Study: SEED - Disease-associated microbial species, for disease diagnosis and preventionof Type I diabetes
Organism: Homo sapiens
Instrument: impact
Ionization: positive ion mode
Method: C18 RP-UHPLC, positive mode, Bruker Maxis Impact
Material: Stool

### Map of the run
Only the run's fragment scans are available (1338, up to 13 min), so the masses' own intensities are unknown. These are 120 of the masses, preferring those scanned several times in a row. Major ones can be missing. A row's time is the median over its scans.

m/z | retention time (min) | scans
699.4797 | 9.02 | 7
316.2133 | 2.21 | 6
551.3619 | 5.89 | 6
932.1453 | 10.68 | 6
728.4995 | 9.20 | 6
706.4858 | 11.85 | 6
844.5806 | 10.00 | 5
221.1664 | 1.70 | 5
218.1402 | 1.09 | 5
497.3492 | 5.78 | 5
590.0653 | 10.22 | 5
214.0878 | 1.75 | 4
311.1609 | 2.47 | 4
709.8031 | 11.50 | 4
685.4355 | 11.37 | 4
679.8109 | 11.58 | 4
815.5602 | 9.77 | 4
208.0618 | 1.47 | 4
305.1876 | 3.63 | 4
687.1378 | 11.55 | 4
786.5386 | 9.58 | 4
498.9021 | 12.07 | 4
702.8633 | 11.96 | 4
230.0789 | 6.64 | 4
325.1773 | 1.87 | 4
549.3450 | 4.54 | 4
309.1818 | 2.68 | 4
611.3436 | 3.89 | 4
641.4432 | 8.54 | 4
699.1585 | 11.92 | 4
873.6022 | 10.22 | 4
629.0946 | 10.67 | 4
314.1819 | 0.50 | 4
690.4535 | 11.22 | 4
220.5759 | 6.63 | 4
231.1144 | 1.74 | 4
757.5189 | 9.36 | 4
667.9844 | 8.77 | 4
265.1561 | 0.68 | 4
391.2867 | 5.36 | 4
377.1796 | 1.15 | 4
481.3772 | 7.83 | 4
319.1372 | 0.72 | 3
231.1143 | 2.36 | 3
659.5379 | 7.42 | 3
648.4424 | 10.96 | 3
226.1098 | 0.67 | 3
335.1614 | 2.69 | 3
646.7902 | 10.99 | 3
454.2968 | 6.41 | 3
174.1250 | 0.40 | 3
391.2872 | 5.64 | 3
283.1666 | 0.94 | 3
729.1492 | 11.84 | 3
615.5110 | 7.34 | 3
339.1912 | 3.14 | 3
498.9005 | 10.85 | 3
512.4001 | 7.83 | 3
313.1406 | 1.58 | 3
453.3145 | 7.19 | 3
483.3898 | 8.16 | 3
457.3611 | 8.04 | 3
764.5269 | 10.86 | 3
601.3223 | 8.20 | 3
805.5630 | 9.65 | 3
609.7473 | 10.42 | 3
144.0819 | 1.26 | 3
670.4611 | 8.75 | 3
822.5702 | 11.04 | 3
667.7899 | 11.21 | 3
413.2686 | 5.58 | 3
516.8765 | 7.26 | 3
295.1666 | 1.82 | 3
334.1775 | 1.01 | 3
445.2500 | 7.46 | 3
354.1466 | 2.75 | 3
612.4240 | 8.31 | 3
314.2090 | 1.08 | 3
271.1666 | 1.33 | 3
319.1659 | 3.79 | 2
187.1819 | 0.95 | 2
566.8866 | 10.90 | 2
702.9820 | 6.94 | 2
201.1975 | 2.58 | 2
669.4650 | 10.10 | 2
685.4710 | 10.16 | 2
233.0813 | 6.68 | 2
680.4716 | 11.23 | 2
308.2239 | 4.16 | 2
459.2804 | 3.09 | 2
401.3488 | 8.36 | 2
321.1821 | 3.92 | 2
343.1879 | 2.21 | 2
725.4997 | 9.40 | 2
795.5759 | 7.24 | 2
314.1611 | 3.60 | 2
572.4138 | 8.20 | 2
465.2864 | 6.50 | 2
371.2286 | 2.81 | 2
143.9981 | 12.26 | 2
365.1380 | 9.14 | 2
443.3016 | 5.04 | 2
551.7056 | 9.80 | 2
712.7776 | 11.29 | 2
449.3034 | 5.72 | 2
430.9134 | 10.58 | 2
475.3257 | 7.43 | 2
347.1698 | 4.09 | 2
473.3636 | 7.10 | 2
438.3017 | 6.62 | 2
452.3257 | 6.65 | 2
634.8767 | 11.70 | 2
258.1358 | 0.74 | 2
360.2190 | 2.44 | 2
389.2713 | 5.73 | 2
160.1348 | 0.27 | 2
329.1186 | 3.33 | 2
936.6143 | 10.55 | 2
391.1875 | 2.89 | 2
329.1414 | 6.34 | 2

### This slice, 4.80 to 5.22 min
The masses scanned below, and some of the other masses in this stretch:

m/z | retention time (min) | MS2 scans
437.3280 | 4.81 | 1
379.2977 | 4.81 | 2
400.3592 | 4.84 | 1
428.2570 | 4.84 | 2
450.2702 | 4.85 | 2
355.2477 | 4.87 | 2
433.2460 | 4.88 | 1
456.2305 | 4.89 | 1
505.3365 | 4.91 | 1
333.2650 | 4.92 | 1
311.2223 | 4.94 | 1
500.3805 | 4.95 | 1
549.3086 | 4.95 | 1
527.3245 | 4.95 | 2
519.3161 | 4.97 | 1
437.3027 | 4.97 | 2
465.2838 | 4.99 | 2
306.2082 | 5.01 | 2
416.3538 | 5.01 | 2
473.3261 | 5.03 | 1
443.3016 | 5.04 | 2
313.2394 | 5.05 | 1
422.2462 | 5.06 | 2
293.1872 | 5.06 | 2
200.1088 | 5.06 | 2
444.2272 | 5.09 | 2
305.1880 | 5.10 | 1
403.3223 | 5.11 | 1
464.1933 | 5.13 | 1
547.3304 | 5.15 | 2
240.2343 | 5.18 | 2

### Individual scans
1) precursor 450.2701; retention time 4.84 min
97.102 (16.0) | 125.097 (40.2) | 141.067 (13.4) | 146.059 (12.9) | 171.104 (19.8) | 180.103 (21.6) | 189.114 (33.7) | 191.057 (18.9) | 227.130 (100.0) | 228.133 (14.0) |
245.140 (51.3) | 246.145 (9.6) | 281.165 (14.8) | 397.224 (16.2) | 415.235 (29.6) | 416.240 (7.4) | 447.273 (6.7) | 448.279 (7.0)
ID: The ion is C21H40NO9+.
Peaks:
m/z 97.102 C7H13+
m/z 125.097 C8H13O+
m/z 171.104 C9H15O3+
m/z 180.103 C10H14NO2+
m/z 189.114 C9H17O4+
m/z 191.057 C7H11O6+
m/z 227.130 C12H19O4+
m/z 245.140 C12H21O5+
m/z 397.224 C21H33O7+ (2 H2O + NH3 lost)
m/z 415.235 C21H35O8+ (H2O + NH3 lost)

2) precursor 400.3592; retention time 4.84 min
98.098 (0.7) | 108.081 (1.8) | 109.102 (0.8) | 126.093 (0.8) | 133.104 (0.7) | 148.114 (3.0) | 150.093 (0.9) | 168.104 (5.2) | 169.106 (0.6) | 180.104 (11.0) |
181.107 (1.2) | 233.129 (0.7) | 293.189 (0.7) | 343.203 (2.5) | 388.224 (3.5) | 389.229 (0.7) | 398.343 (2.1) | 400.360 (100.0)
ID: Low-mass fragments fit 150.093 C9H12NO+, 148.114 C10H14N+, 126.093 C7H12NO+, 109.102 C8H13+, 108.081 C7H10N+, 98.098 C6H12N+. No formula scored well. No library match.

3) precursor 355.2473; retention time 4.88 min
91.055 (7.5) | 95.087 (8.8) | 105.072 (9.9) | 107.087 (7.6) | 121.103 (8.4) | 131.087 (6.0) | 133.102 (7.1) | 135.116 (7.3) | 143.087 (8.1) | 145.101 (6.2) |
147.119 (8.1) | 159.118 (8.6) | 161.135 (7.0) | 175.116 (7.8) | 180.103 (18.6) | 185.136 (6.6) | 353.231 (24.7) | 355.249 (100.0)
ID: C18H36NaO5+; most likely C18H36O5 as [M+Na]+. No structure assigned. Another ion of the same compound would help confirm this.
Peaks:
m/z 91.055 C7H7+
m/z 95.087 C7H11+
m/z 105.072 C8H9+
m/z 107.087 C8H11+
m/z 121.103 C9H13+
m/z 131.087 C10H11+
m/z 133.102 C10H13+
m/z 143.087 C11H11+
m/z 145.101 C11H13+
m/z 147.119 C11H15+
m/z 159.118 C12H15+
m/z 161.135 C12H17+
m/z 355.249 precursor

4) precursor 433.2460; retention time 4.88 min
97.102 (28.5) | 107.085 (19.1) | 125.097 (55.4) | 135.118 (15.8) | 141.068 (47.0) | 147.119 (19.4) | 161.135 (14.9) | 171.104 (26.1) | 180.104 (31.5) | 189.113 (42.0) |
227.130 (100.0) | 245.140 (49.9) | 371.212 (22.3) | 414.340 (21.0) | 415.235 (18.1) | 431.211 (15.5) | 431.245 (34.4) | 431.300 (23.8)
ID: Ion formula probably C21H37O9+.
Peaks:
m/z 97.102 C7H13+
m/z 125.097 C8H13O+
m/z 135.118 C10H15+
m/z 161.135 C12H17+
m/z 189.113 C9H17O4+
m/z 227.130 C12H19O4+
m/z 245.140 C12H21O5+ (C9H16O4 lost)
m/z 415.235 C21H35O8+ (H2O lost)

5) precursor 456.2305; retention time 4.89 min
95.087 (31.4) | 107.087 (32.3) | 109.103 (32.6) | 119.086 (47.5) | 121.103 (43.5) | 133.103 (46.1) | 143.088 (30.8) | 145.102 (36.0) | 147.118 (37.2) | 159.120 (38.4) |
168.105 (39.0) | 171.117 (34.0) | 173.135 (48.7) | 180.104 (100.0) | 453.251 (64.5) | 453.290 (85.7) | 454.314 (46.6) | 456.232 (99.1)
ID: Low-mass fragments fit 147.118 C11H15+, 133.103 C10H13+, 109.103 C8H13+, 107.087 C8H11+, 95.087 C7H11+. No formula scored well. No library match.

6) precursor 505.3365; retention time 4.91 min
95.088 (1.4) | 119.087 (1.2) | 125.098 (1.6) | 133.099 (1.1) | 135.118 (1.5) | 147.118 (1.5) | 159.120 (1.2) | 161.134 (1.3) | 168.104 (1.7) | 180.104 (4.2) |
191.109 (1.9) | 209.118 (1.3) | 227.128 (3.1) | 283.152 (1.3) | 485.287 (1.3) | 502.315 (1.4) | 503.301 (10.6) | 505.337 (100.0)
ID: Low-mass fragments fit 161.134 C12H17+, 147.118 C11H15+, 135.118 C10H15+, 125.098 C8H13O+, 119.087 C9H11+. No formula scored well. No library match.

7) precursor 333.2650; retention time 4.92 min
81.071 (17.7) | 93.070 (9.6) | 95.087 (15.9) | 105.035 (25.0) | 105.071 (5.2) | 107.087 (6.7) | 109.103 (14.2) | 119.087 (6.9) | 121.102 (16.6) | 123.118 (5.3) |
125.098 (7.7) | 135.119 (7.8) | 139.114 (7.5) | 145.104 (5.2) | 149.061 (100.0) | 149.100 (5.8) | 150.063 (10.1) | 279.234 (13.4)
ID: Elutes with scan 3, and together they fit one molecule, C18H36O5, as [M+Na]+ there and [M+H]+ here. The ion is then C18H37O5+.

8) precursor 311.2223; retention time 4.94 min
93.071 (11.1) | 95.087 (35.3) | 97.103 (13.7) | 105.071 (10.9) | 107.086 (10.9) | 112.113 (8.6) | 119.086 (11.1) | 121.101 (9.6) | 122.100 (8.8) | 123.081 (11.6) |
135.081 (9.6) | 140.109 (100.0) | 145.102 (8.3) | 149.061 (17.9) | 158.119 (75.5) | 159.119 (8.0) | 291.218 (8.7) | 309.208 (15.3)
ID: Ion formula probably C18H31O4+. Much of the strong signal is not assigned to this ion.

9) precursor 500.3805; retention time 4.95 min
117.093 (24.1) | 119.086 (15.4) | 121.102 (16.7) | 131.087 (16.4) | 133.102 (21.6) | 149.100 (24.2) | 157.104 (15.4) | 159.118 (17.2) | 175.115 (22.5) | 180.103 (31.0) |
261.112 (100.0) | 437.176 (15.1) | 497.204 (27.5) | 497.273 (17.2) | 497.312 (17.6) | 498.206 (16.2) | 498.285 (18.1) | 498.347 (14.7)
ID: Low-mass fragments fit 159.118 C12H15+, 133.102 C10H13+, 131.087 C10H11+, 121.102 C9H13+, 119.086 C9H11+, 117.093 C6H13O2+. No formula scored well. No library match.

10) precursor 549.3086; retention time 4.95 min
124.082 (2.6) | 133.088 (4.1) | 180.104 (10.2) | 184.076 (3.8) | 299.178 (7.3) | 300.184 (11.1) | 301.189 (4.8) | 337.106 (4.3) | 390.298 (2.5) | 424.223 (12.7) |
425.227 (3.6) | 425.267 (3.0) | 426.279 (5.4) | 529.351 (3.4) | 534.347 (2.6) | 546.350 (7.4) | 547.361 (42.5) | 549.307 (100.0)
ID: Ion formula probably C29H42N4NaO5+. Another ion of the same compound would help confirm this.
Peaks:
m/z 180.104 C10H14NO2+
m/z 300.184 C15H26NO5+
m/z 424.223 C22H31N3NaO4+ (C7H11NO lost)
m/z 425.267 C25H38NaO4+ (C4H4N4O lost)
m/z 549.307 precursor

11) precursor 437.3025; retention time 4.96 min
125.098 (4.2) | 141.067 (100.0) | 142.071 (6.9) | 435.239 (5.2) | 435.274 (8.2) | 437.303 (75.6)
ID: Tentative formulas, best first: C24H41N2O5+ 0.33. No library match.

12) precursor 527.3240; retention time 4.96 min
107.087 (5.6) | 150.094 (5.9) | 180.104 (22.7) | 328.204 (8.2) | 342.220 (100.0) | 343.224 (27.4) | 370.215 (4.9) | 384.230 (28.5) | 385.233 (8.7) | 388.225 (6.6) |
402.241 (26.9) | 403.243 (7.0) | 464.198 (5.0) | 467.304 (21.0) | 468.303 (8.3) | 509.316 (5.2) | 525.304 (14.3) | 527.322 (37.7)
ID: C29H43N4O5+; most likely C29H42N4O5 as [M+H]+. No structure assigned.
Peaks:
m/z 107.087 C8H11+
m/z 180.104 C10H14NO2+
m/z 328.204 C19H26N3O2+ (C10H17NO3 lost)
m/z 342.220 C20H28N3O2+ (C9H15NO3 lost)
m/z 370.215 C21H28N3O3+ (C8H15NO2 lost)
m/z 384.230 C22H30N3O3+ (C7H13NO2 lost)
m/z 388.225 C21H30N3O4+ (C8H13NO lost)
m/z 402.241 C22H32N3O4+ (C7H11NO lost)
m/z 467.304 C27H39N4O3+ (C2H4O2 lost)
m/z 509.316 C29H41N4O4+ (H2O lost)
m/z 527.322 precursor

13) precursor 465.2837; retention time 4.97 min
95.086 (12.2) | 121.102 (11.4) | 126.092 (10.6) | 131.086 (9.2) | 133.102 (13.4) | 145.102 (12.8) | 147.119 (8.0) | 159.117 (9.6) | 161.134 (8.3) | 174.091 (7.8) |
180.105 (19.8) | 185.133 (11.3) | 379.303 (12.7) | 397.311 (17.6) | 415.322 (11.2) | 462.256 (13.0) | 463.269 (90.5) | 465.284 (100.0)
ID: Low-mass fragments fit 161.134 C12H17+, 145.102 C11H13+, 133.102 C10H13+, 131.086 C10H11+, 121.102 C9H13+, 95.086 C7H11+. No formula scored well. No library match.

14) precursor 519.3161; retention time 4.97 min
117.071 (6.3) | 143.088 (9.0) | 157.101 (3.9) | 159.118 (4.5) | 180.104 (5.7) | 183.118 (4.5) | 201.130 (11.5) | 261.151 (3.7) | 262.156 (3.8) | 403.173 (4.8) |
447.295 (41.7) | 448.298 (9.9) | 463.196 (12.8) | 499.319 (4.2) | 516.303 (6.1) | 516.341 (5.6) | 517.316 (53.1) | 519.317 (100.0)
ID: Low-mass fragments fit 159.118 C12H15+, 117.071 C9H9+. No formula scored well. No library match.

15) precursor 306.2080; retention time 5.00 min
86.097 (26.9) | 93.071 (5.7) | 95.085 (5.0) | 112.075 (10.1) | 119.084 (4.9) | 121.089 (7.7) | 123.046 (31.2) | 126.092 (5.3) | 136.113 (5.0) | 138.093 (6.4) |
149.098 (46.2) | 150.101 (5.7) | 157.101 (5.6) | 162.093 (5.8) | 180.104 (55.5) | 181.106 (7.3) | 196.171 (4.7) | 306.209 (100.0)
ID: The ion is best explained as C18H28NO3+.
Peaks:
m/z 86.097 C5H12N+
m/z 93.071 C7H9+
m/z 95.085 C7H11+
m/z 121.089 C8H11N+•
m/z 123.046 C7H7O2+ (C11H21NO lost)
m/z 126.092 C7H12NO+ (C11H16O2 lost)
m/z 136.113 C9H14N+ (C9H14O3 lost)
m/z 138.093 C8H12NO+ (C10H16O2 lost)
m/z 149.098 C10H13O+ (C8H15NO2 lost)
m/z 162.093 C10H12NO+ (C8H16O2 lost)
m/z 180.104 C10H14NO2+ (C8H14O lost)
m/z 196.171 C12H22NO+ (C6H6O2 lost)
m/z 306.209 precursor

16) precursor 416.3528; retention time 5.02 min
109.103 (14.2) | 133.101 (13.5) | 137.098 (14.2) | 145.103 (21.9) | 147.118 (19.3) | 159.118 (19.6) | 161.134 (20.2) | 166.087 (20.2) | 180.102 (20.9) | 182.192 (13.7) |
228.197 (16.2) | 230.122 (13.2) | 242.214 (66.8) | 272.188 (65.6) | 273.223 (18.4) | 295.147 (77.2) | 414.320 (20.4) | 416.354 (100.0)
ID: The ion is C27H46NO2+. This scan alone may not settle the call.
Peaks:
m/z 109.103 C8H13+
m/z 133.101 C10H13+
m/z 137.098 C9H13O+
m/z 145.103 C11H13+
m/z 147.118 C11H15+
m/z 159.118 C12H15+
m/z 161.134 C12H17+
m/z 166.087 C9H12NO2+
m/z 180.102 C10H14NO2+
m/z 182.192 C12H24N+
m/z 228.197 C13H26NO2+ (C14H20 lost)
m/z 242.214 C14H28NO2+ (C13H18 lost)
m/z 273.223 C19H29O+ (C8H17NO lost)
m/z 416.354 precursor

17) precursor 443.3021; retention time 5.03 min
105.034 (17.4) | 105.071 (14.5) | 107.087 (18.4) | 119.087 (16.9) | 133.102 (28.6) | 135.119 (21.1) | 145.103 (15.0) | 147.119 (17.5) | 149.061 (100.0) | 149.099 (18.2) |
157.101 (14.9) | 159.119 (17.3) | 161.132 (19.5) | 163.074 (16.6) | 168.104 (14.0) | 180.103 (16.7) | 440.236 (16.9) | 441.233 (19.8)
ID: Low-mass fragments fit 159.119 C12H15+, 147.119 C11H15+, 145.103 C11H13+, 133.102 C10H13+, 119.087 C9H11+, 107.087 C8H11+, 105.071 C8H9+. No formula scored well. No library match.

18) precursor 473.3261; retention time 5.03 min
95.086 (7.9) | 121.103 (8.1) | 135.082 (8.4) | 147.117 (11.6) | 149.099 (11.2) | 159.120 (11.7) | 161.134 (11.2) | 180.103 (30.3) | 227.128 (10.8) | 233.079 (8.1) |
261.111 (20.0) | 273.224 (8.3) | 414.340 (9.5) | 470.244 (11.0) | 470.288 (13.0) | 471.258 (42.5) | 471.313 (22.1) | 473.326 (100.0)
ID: Low-mass fragments fit 161.134 C12H17+, 121.103 C9H13+, 95.086 C7H11+. No formula scored well. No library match.

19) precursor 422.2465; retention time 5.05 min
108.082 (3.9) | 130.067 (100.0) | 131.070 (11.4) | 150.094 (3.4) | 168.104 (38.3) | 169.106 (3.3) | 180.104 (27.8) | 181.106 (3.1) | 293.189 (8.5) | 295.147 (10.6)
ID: C25H32N3O3+; most likely C25H31N3O3 as [M+H]+. No structure assigned.
Peaks:
m/z 130.067 C9H8N+
m/z 168.104 C9H14NO2+
m/z 180.104 C10H14NO2+
m/z 293.189 C16H25N2O3+ (C9H7N lost)
m/z 295.147 C18H19N2O2+ (C7H13NO lost)

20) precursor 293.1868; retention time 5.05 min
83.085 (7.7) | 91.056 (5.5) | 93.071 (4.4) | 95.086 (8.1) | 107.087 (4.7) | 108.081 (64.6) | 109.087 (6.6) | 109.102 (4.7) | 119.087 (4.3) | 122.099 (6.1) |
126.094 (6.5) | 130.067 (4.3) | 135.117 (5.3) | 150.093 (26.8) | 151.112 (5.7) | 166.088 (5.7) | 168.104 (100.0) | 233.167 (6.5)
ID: Low-mass fragments fit 150.093 C9H12NO+, 135.117 C10H15+, 108.081 C7H10N+, 95.086 C7H11+, 91.056 C7H7+. Tentative formulas, best first: C16H25N2O3+ 0.28. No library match.

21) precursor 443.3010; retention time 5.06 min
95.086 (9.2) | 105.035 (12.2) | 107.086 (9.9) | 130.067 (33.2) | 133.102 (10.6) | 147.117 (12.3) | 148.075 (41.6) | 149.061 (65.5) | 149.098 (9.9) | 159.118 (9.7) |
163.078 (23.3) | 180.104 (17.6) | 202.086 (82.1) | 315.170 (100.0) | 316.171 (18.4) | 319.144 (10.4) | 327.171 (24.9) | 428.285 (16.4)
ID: Low-mass fragments fit 159.118 C12H15+, 149.098 C10H13O+, 133.102 C10H13+, 130.067 C9H8N+, 95.086 C7H11+. Possible markers: 130.067 (indole methylene). No formula scored well. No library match.

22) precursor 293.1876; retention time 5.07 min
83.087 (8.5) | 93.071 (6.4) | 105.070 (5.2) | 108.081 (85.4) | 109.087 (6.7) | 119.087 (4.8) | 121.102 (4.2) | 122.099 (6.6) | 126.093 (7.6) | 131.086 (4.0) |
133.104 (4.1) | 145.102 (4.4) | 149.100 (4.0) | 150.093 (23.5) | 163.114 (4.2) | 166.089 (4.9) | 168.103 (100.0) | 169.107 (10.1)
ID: Tentative formulas, best first: C16H25N2O3+ 0.54. If right, neutral C16H24N2O3, [M+H]+. Assuming C16H25N2O3+: fragment formulas: 168.103 C9H14NO2+, 166.089 C9H12NO2+, 163.114 C11H15O+, 150.093 C9H12NO+, 145.102 C11H13+, 126.093 C7H12NO+, 121.102 C9H13+, 119.087 C9H11+, 108.081 C7H10N+, 105.070 C8H9+, 93.071 C7H9+, 83.087 C6H11+. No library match.

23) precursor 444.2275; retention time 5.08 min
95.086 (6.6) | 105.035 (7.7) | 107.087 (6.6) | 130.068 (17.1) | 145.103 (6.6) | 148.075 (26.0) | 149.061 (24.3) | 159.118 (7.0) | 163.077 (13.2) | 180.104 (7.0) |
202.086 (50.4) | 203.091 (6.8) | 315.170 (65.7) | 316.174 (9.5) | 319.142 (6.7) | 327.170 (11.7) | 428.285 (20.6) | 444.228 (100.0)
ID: Comes out with scan 19, and the two masses fit one molecule, C25H31N3O3, as [M+H]+ there and [M+Na]+ here. So this ion is probably C25H31N3NaO3+.
Peaks:
m/z 95.086 C7H11+
m/z 105.035 C7H5O+
m/z 107.087 C8H11+
m/z 145.103 C11H13+
m/z 148.075 C7H11NNaO+
m/z 149.061 C9H9O2+
m/z 159.118 C12H15+
m/z 163.077 C10H11O2+
m/z 180.104 C10H14NO2+
m/z 202.086 C10H13NNaO2+
m/z 315.170 C16H24N2NaO3+ (C9H7N lost)
m/z 327.170 C17H24N2NaO3+ (C8H7N lost)
m/z 444.228 precursor

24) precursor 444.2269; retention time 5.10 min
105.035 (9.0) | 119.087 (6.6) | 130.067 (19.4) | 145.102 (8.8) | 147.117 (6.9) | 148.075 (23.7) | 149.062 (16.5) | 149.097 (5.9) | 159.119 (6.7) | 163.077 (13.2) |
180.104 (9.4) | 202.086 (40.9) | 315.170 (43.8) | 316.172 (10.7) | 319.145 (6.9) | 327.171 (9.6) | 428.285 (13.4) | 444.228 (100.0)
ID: Comes out with scan 19, and together they fit one molecule, C25H31N3O3, as [M+H]+ there and [M+Na]+ here. The ion is then C25H31N3NaO3+.
Peaks:
m/z 105.035 C7H5O+
m/z 119.087 C9H11+
m/z 130.067 C9H8N+
m/z 145.102 C11H13+
m/z 147.117 C11H15+
m/z 148.075 C7H11NNaO+
m/z 149.062 C9H9O2+
m/z 149.097 C10H13O+
m/z 159.119 C12H15+
m/z 163.077 C10H11O2+
m/z 180.104 C10H14NO2+
m/z 202.086 C10H13NNaO2+
m/z 315.170 C16H24N2NaO3+ (C9H7N lost)
m/z 444.228 precursor

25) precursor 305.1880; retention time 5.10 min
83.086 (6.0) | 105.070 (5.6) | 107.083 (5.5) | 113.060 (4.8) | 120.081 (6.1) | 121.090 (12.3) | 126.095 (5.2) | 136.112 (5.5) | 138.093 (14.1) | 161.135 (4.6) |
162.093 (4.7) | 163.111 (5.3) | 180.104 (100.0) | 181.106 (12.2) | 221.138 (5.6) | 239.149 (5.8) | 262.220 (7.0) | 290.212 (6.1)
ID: C17H25N2O3+; most likely C17H24N2O3 as [M+H]+. No structure assigned.
Peaks:
m/z 83.086 C6H11+
m/z 105.070 C8H9+
m/z 107.083 C3H11N2O2+ (C14H14O lost)
m/z 113.060 C6H9O2+ (C11H16N2O lost)
m/z 120.081 C8H10N+ (C9H15NO3 lost)
m/z 121.090 C8H11N+•
m/z 136.112 C9H14N+ (C8H11NO3 lost)
m/z 138.093 C8H12NO+ (C9H13NO2 lost)
m/z 161.135 C12H17+ (C5H8N2O3 lost)
m/z 162.093 C10H12NO+ (C7H13NO2 lost)
m/z 180.104 C10H14NO2+ (C7H11NO lost)

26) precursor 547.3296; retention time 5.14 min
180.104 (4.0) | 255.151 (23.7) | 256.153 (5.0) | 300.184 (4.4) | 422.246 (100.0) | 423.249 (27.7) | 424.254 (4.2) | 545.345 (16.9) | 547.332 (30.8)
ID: C32H43N4O4+; most likely C32H42N4O4 as [M+H]+. No structure assigned.
Peaks:
m/z 180.104 C10H14NO2+
m/z 255.151 C16H19N2O+
m/z 422.246 C25H32N3O3+ (C7H11NO lost)
m/z 547.332 precursor

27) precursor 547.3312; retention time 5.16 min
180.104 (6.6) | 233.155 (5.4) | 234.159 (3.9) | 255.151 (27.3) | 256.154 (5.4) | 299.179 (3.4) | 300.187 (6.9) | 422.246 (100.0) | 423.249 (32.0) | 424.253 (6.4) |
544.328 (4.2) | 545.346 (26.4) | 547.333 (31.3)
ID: C32H43N4O4+; most likely C32H42N4O4 as [M+H]+. No structure assigned.
Peaks:
m/z 180.104 C10H14NO2+
m/z 233.155 C15H21O2+
m/z 255.151 C16H19N2O+
m/z 422.246 C25H32N3O3+ (C7H11NO lost)
m/z 547.333 precursor

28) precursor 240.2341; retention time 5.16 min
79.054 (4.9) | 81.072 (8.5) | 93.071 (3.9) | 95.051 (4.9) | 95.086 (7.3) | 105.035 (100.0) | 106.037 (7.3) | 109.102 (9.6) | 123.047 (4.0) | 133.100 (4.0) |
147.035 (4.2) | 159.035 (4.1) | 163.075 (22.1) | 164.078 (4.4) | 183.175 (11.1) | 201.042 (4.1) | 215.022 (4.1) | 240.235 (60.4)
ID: Ion formula probably C15H30NO+. This scan alone may not settle the call.

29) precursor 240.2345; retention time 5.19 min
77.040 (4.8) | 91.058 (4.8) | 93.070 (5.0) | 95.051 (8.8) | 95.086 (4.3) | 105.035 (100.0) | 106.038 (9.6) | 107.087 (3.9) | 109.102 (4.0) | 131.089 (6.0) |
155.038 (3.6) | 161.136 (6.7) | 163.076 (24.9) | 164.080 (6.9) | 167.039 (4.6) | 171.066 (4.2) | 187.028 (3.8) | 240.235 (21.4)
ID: Ion formula probably C15H30NO+. This scan alone may not settle the call. Much of the strong signal is not assigned to this ion.

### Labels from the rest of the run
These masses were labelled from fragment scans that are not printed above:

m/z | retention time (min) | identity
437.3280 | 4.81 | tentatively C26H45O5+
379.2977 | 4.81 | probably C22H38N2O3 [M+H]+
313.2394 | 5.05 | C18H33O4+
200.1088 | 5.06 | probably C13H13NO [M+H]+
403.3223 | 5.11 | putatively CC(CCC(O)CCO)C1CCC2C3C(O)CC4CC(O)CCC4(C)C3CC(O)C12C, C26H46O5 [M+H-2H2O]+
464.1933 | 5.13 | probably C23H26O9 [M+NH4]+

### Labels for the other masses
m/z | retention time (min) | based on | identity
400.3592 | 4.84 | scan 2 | unknown
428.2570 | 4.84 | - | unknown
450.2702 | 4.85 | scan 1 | C21H40NO9+
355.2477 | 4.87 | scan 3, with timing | probably [M+Na]+ of the molecule that gives 333.2650 (C18H36O5)
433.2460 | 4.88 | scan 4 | tentatively C21H37O9+
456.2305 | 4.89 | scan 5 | unknown
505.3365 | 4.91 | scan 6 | unknown
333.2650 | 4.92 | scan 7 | probably C18H36O5 [M+H]+
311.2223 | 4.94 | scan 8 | tentatively C18H31O4+ (the spectrum may be mixed)
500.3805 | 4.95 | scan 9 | unknown
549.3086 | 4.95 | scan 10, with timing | probably [M+Na]+ of the molecule that gives 527.3245 (C29H42N4O5)
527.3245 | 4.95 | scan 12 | probably C29H42N4O5 [M+H]+
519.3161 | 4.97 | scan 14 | unknown
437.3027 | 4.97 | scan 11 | unknown
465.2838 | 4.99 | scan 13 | unknown
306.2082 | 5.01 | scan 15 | C18H28NO3+
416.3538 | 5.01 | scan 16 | probably C27H46NO2+
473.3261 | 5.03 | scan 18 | unknown
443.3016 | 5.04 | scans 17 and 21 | unknown
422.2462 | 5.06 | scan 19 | probably C25H31N3O3 [M+H]+
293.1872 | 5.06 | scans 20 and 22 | unknown
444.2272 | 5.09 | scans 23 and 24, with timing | probably [M+Na]+ of the molecule that gives 422.2462 (C25H31N3O3)
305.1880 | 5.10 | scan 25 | probably C17H24N2O3 [M+H]+
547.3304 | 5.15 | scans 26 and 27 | probably C32H42N4O4 [M+H]+
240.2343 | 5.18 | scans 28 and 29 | tentatively C15H30NO+

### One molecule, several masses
- At 4.92 min, 2 masses probably come from one molecule, C18H36O5: 333.2650 [M+H]+ and 355.2477 [M+Na]+.
- At 4.95 min, 2 masses probably come from one molecule, C29H42N4O5: 527.3245 [M+H]+ and 549.3086 [M+Na]+.
- At 5.06 min, 2 masses probably come from one molecule, C25H31N3O3: 422.2462 [M+H]+ and 444.2272 [M+Na]+.